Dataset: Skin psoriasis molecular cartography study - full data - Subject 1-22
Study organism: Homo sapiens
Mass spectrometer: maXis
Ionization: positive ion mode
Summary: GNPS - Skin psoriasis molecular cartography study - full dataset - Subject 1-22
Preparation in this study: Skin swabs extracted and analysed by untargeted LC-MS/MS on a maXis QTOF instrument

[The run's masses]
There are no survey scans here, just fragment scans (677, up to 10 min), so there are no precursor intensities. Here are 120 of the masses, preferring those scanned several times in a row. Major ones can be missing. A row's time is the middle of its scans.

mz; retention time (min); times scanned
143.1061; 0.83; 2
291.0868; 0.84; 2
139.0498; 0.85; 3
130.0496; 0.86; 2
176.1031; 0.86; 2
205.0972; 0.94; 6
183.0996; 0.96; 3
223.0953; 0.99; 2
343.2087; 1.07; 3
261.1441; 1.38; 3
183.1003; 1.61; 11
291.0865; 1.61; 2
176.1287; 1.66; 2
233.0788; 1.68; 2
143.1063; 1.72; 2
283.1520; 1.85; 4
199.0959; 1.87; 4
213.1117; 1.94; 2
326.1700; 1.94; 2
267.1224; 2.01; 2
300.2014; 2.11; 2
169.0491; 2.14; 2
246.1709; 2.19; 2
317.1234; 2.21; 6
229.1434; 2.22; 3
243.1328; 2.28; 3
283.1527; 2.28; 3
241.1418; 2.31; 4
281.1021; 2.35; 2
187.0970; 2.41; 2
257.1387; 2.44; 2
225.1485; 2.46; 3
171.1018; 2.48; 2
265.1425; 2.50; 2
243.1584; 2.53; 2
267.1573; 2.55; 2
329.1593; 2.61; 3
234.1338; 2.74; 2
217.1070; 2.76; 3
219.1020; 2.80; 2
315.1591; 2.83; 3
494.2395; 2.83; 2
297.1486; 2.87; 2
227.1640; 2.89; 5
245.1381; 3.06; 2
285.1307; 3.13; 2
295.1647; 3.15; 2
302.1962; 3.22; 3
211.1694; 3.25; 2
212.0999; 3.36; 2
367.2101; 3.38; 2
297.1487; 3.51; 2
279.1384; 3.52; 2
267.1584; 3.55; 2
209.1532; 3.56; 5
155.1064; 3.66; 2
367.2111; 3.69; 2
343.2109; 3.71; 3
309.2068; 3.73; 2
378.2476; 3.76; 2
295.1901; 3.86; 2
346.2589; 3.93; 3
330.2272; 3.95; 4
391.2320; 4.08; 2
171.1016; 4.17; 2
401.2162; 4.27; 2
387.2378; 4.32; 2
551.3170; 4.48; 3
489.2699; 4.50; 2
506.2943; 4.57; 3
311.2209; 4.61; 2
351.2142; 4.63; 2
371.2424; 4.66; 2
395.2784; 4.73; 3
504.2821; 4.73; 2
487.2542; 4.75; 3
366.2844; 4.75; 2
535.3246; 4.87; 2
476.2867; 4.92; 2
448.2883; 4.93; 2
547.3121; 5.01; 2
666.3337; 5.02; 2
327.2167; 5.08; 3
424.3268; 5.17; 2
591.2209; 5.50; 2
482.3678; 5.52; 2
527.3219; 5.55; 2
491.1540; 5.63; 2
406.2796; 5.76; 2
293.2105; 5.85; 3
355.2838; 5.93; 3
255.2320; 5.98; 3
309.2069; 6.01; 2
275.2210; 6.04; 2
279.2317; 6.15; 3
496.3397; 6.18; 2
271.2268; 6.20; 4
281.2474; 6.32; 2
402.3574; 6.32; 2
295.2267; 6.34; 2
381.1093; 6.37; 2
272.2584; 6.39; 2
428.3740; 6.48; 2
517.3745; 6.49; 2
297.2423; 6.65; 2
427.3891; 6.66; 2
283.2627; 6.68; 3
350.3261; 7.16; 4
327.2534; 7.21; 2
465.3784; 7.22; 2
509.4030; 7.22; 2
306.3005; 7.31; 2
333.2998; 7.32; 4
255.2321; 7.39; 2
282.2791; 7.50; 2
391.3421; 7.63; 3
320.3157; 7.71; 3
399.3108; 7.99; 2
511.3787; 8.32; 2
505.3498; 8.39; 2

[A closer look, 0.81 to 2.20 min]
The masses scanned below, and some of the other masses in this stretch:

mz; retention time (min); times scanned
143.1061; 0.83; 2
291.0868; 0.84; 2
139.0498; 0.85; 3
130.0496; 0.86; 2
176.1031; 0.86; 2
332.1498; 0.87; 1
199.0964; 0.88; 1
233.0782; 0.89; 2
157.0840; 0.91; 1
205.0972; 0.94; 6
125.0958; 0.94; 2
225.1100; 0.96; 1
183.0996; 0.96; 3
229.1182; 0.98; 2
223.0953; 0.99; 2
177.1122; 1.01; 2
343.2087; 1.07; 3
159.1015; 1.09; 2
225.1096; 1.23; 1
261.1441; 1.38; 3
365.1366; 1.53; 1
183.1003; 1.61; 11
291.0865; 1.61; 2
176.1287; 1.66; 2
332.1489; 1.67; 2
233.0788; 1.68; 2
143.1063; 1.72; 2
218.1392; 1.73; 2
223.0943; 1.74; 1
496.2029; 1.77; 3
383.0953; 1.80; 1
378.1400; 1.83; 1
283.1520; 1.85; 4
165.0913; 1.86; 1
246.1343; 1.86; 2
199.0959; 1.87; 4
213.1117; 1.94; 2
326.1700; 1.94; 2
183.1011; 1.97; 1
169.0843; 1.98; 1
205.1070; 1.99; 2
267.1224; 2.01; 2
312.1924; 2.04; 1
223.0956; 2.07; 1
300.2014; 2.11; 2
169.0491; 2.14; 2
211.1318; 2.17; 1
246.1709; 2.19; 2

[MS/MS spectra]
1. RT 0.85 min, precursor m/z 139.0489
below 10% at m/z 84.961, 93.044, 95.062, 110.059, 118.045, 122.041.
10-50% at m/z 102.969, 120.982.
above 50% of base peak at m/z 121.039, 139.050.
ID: Likely formula C6H6N2O2 ([M+H]+, ion C6H7N2O2+).
Fragment ions: 139.050 C6H7N2O2+ (precursor); 121.039 C6H5N2O+ (loss of H2O)

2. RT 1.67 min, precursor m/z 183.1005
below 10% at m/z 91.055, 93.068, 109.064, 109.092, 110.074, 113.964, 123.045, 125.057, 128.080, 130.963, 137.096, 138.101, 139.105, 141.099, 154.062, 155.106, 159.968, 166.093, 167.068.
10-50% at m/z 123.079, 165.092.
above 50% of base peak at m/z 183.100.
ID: Composition C10H15O3+; not identified further. This scan alone may not settle the call.

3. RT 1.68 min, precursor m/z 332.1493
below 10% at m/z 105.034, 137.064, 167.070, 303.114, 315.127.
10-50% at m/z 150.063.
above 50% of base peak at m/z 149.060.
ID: Likely Diethylene glycol dibenzoate, O=C(OCCOCCOC(=O)c1ccccc1)c1ccccc1 (C18H18O5, [M+NH4]+). Class: Benzene and substituted derivatives.
Fragment ions: 149.060 C9H9O2+ (*CCOC(=O)c1ccccc1); 105.034 C7H5O+ benzoyl
Chance of each structure for C18H18O5 [M+NH4]+: Diethylene glycol dibenzoate, O=C(OCCOCCOC(=O)c1ccccc1)c1ccccc1 73%; not listed 27%

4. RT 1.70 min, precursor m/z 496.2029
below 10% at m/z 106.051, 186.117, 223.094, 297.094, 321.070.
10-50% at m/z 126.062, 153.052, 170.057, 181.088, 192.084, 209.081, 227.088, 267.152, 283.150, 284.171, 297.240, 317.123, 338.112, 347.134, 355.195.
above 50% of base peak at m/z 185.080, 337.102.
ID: Ion formula probably C20H34NO13+.
Fragment ions: 355.195 C15H31O9+; 347.134 C15H23O9+; 337.102 C12H19NO10+•; 317.123 C14H21O8+; 284.171 C11H26NO7+; 209.081 C11H13O4+; 185.080 C9H13O4+; 181.088 C13H11N+•; 170.057 C8H10O4+•

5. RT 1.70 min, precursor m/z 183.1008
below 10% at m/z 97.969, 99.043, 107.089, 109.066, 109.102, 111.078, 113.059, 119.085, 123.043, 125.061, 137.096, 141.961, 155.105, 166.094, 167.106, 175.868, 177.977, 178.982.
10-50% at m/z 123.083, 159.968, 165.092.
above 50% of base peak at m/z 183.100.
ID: Likely formula C10H14O3 ([M+H]+, ion C10H15O3+).

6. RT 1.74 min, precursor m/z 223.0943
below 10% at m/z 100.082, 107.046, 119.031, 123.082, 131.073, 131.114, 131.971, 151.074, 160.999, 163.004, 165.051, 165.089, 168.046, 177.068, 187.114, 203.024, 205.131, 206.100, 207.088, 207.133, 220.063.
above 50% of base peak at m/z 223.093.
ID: Ion formula probably C10H16NaO4+.

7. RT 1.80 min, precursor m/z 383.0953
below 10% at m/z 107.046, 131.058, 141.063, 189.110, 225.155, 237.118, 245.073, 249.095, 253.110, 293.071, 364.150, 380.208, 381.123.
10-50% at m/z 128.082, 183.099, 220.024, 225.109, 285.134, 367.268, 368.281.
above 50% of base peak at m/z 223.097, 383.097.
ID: Ion formula probably C15H20NaO10+. Another ion of the same compound would help confirm this.

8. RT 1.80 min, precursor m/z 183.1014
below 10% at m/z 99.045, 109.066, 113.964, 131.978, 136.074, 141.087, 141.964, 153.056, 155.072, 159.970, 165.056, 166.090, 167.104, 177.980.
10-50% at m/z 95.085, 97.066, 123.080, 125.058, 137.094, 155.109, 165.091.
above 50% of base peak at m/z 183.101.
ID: Likely formula C10H14O3 ([M+H]+, ion C10H15O3+).
Fragment ions: 183.101 C10H15O3+ (precursor); 165.091 C10H13O2+ (loss of H2O); 153.056 C8H9O3+ (loss of C2H6); 123.080 C8H11O+ (loss of C2H4O2); 109.066 C7H9O+ (loss of C3H6O2); 97.066 C6H9O+ (loss of C4H6O2); 95.085 C7H11+ (loss of C3H4O3)

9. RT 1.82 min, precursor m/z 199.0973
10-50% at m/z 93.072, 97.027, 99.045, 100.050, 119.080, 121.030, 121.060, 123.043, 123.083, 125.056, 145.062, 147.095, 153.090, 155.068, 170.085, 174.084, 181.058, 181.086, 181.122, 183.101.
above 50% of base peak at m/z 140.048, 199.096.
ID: Ion formula probably C10H15O4+.

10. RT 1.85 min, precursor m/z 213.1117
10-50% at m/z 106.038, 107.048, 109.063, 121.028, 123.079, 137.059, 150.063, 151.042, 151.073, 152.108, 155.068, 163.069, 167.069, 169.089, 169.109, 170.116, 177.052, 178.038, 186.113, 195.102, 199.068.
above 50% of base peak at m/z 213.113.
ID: Likely formula C11H16O4 ([M+H]+, ion C11H17O4+). Some main peaks are unassigned, so the spectrum may be mixed.

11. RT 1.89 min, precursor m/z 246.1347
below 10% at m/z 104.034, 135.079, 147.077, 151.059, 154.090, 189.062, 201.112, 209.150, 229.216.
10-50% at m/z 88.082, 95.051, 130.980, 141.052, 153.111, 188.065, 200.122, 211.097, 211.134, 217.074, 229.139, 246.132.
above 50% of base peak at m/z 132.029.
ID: Ion formula probably C11H20NO5+. This scan alone may not settle the call.

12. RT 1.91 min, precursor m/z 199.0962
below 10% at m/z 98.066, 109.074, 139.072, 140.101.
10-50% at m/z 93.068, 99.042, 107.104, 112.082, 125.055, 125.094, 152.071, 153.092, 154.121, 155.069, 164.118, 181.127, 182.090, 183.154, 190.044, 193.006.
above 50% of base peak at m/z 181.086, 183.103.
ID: Precursor loses H2O to 181.086, CH2O2 to 153.092.

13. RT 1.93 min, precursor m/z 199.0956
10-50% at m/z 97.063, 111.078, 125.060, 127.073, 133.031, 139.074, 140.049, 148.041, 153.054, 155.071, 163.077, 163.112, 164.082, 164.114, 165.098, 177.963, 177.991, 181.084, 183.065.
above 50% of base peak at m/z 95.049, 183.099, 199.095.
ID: Ion formula probably C10H15O4+. Some main peaks are unassigned, so the spectrum may be mixed.

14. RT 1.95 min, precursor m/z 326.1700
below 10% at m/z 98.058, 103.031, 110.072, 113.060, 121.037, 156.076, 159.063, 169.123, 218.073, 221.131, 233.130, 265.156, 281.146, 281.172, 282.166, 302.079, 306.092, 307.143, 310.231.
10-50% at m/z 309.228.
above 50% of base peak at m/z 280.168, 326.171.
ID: Ion formula probably C15H24N3O5+. This scan alone may not settle the call.

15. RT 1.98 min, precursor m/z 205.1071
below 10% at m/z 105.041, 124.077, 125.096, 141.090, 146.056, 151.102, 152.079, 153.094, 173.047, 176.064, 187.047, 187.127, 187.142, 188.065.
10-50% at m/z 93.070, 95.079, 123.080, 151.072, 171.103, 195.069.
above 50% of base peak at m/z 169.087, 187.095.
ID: Likely formula C9H16O5 ([M+H]+, ion C9H17O5+). This scan alone may not settle the call.
Fragment ions: 187.095 C9H15O4+ (loss of H2O); 169.087 C9H13O3+ (loss of 2 H2O); 141.090 C8H13O2+ (loss of CH2O2 + H2O); 125.096 C8H13O+ (loss of CH4O4); 123.080 C8H11O+; 93.070 C7H9+

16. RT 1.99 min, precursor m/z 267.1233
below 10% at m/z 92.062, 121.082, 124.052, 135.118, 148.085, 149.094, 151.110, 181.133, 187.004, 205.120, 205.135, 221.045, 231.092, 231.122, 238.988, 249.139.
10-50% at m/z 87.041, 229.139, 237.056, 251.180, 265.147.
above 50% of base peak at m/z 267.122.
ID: Not annotated.

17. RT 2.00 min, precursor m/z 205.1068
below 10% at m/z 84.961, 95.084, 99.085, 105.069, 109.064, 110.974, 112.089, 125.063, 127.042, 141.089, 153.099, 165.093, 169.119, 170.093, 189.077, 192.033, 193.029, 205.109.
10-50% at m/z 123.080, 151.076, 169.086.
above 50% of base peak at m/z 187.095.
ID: Likely formula C9H16O5 ([M+H]+, ion C9H17O5+).
Fragment ions: 205.109 C9H17O5+ (precursor); 189.077 C8H13O5+ (loss of CH4); 187.095 C9H15O4+ (loss of H2O); 169.086 C9H13O3+ (loss of 2 H2O); 151.076 C9H11O2+ (loss of 3 H2O); 123.080 C8H11O+; 95.084 C7H11+

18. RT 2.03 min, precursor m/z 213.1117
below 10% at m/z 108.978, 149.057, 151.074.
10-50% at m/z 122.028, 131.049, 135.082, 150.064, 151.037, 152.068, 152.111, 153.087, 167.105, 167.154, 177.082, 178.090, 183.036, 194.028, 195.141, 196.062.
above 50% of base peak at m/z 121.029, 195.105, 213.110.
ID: Ion formula probably C11H17O4+. Some main peaks are unassigned, so the spectrum may be mixed.

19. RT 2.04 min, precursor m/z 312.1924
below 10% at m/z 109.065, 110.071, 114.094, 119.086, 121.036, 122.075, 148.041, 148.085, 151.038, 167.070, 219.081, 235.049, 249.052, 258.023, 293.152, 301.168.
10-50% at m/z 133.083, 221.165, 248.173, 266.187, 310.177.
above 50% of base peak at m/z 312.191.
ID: Ion formula probably C15H26N3O4+. This scan alone may not settle the call.

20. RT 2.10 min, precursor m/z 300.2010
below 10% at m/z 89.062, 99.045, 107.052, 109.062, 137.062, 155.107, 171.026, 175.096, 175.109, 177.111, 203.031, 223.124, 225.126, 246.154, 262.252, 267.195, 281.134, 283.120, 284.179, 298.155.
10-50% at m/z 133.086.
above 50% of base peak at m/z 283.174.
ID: Ion formula probably C12H30NO7+. Another ion of the same compound would help confirm this.
Fragment ions: 283.174 C12H27O7+ (loss of NH3); 155.107 C9H15O2+; 133.086 C6H13O3+; 99.045 C5H7O2+

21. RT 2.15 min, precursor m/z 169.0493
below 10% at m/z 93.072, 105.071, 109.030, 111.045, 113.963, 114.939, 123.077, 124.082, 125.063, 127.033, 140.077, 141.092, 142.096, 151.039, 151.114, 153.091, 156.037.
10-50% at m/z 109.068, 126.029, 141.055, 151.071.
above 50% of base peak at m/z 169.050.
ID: Likely formula C8H8O4 ([M+H]+, ion C8H9O4+).

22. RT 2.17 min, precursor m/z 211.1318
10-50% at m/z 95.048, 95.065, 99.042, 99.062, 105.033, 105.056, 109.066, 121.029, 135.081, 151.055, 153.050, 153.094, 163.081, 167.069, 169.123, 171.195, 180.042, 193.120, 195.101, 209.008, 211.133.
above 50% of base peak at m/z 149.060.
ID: Ion formula probably C12H19O3+.
Fragment ions: 211.133 C12H19O3+ (precursor); 195.101 C11H15O3+ (loss of CH4); 169.123 C10H17O2+ (loss of C2H2O); 167.069 C9H11O3+ (loss of C3H8); 149.060 C9H9O2+; 135.081 C9H11O+ (loss of C3H8O2); 109.066 C7H9O+; 105.033 C7H5O+; 95.048 C6H7O+

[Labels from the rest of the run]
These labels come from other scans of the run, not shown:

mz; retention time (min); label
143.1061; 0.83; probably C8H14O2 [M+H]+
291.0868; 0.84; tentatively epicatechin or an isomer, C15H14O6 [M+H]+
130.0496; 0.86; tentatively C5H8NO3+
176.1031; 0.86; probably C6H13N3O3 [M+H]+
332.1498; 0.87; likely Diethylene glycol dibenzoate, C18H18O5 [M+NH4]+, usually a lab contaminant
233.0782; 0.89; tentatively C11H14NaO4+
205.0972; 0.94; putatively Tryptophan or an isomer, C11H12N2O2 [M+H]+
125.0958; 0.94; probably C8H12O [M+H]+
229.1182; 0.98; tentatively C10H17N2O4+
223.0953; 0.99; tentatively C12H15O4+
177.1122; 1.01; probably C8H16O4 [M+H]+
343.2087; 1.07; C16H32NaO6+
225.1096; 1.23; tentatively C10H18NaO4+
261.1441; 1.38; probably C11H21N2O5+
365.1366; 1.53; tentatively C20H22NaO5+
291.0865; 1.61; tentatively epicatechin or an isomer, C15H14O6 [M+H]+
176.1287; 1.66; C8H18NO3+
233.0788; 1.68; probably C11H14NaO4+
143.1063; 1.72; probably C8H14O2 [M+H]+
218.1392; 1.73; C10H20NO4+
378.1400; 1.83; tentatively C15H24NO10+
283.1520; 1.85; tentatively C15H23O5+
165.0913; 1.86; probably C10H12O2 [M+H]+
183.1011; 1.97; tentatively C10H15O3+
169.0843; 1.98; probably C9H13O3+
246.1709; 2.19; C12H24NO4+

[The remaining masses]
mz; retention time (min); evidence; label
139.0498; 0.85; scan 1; probably C6H6N2O2 [M+H]+
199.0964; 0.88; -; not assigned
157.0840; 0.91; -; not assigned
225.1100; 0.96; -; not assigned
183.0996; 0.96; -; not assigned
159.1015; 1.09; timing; probably [M+H-H2O]+ of the molecule that gives 177.1122 (C8H16O4)
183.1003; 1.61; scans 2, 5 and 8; probably C10H14O3 [M+H]+
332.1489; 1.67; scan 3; likely Diethylene glycol dibenzoate, C18H18O5 [M+NH4]+, usually a lab contaminant
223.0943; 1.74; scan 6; tentatively C10H16NaO4+
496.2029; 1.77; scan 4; tentatively C20H34NO13+
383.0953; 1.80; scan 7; tentatively C15H20NaO10+
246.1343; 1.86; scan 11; tentatively C11H20NO5+
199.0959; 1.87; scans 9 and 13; tentatively C10H15O4+
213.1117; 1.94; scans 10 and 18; probably C11H16O4 [M+H]+ (the spectrum may be mixed)
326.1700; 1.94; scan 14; tentatively C15H24N3O5+
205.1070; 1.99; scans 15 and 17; probably C9H16O5 [M+H]+
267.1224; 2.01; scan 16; not assigned
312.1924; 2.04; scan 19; tentatively C15H26N3O4+
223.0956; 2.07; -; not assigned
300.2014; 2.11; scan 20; tentatively C12H30NO7+
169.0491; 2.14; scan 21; probably C8H8O4 [M+H]+
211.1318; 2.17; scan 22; tentatively C12H19O3+

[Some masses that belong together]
- At 1.01 min, 2 masses probably come from one molecule, C8H16O4: 177.1122 [M+H]+ and 159.1015 [M+H-H2O]+.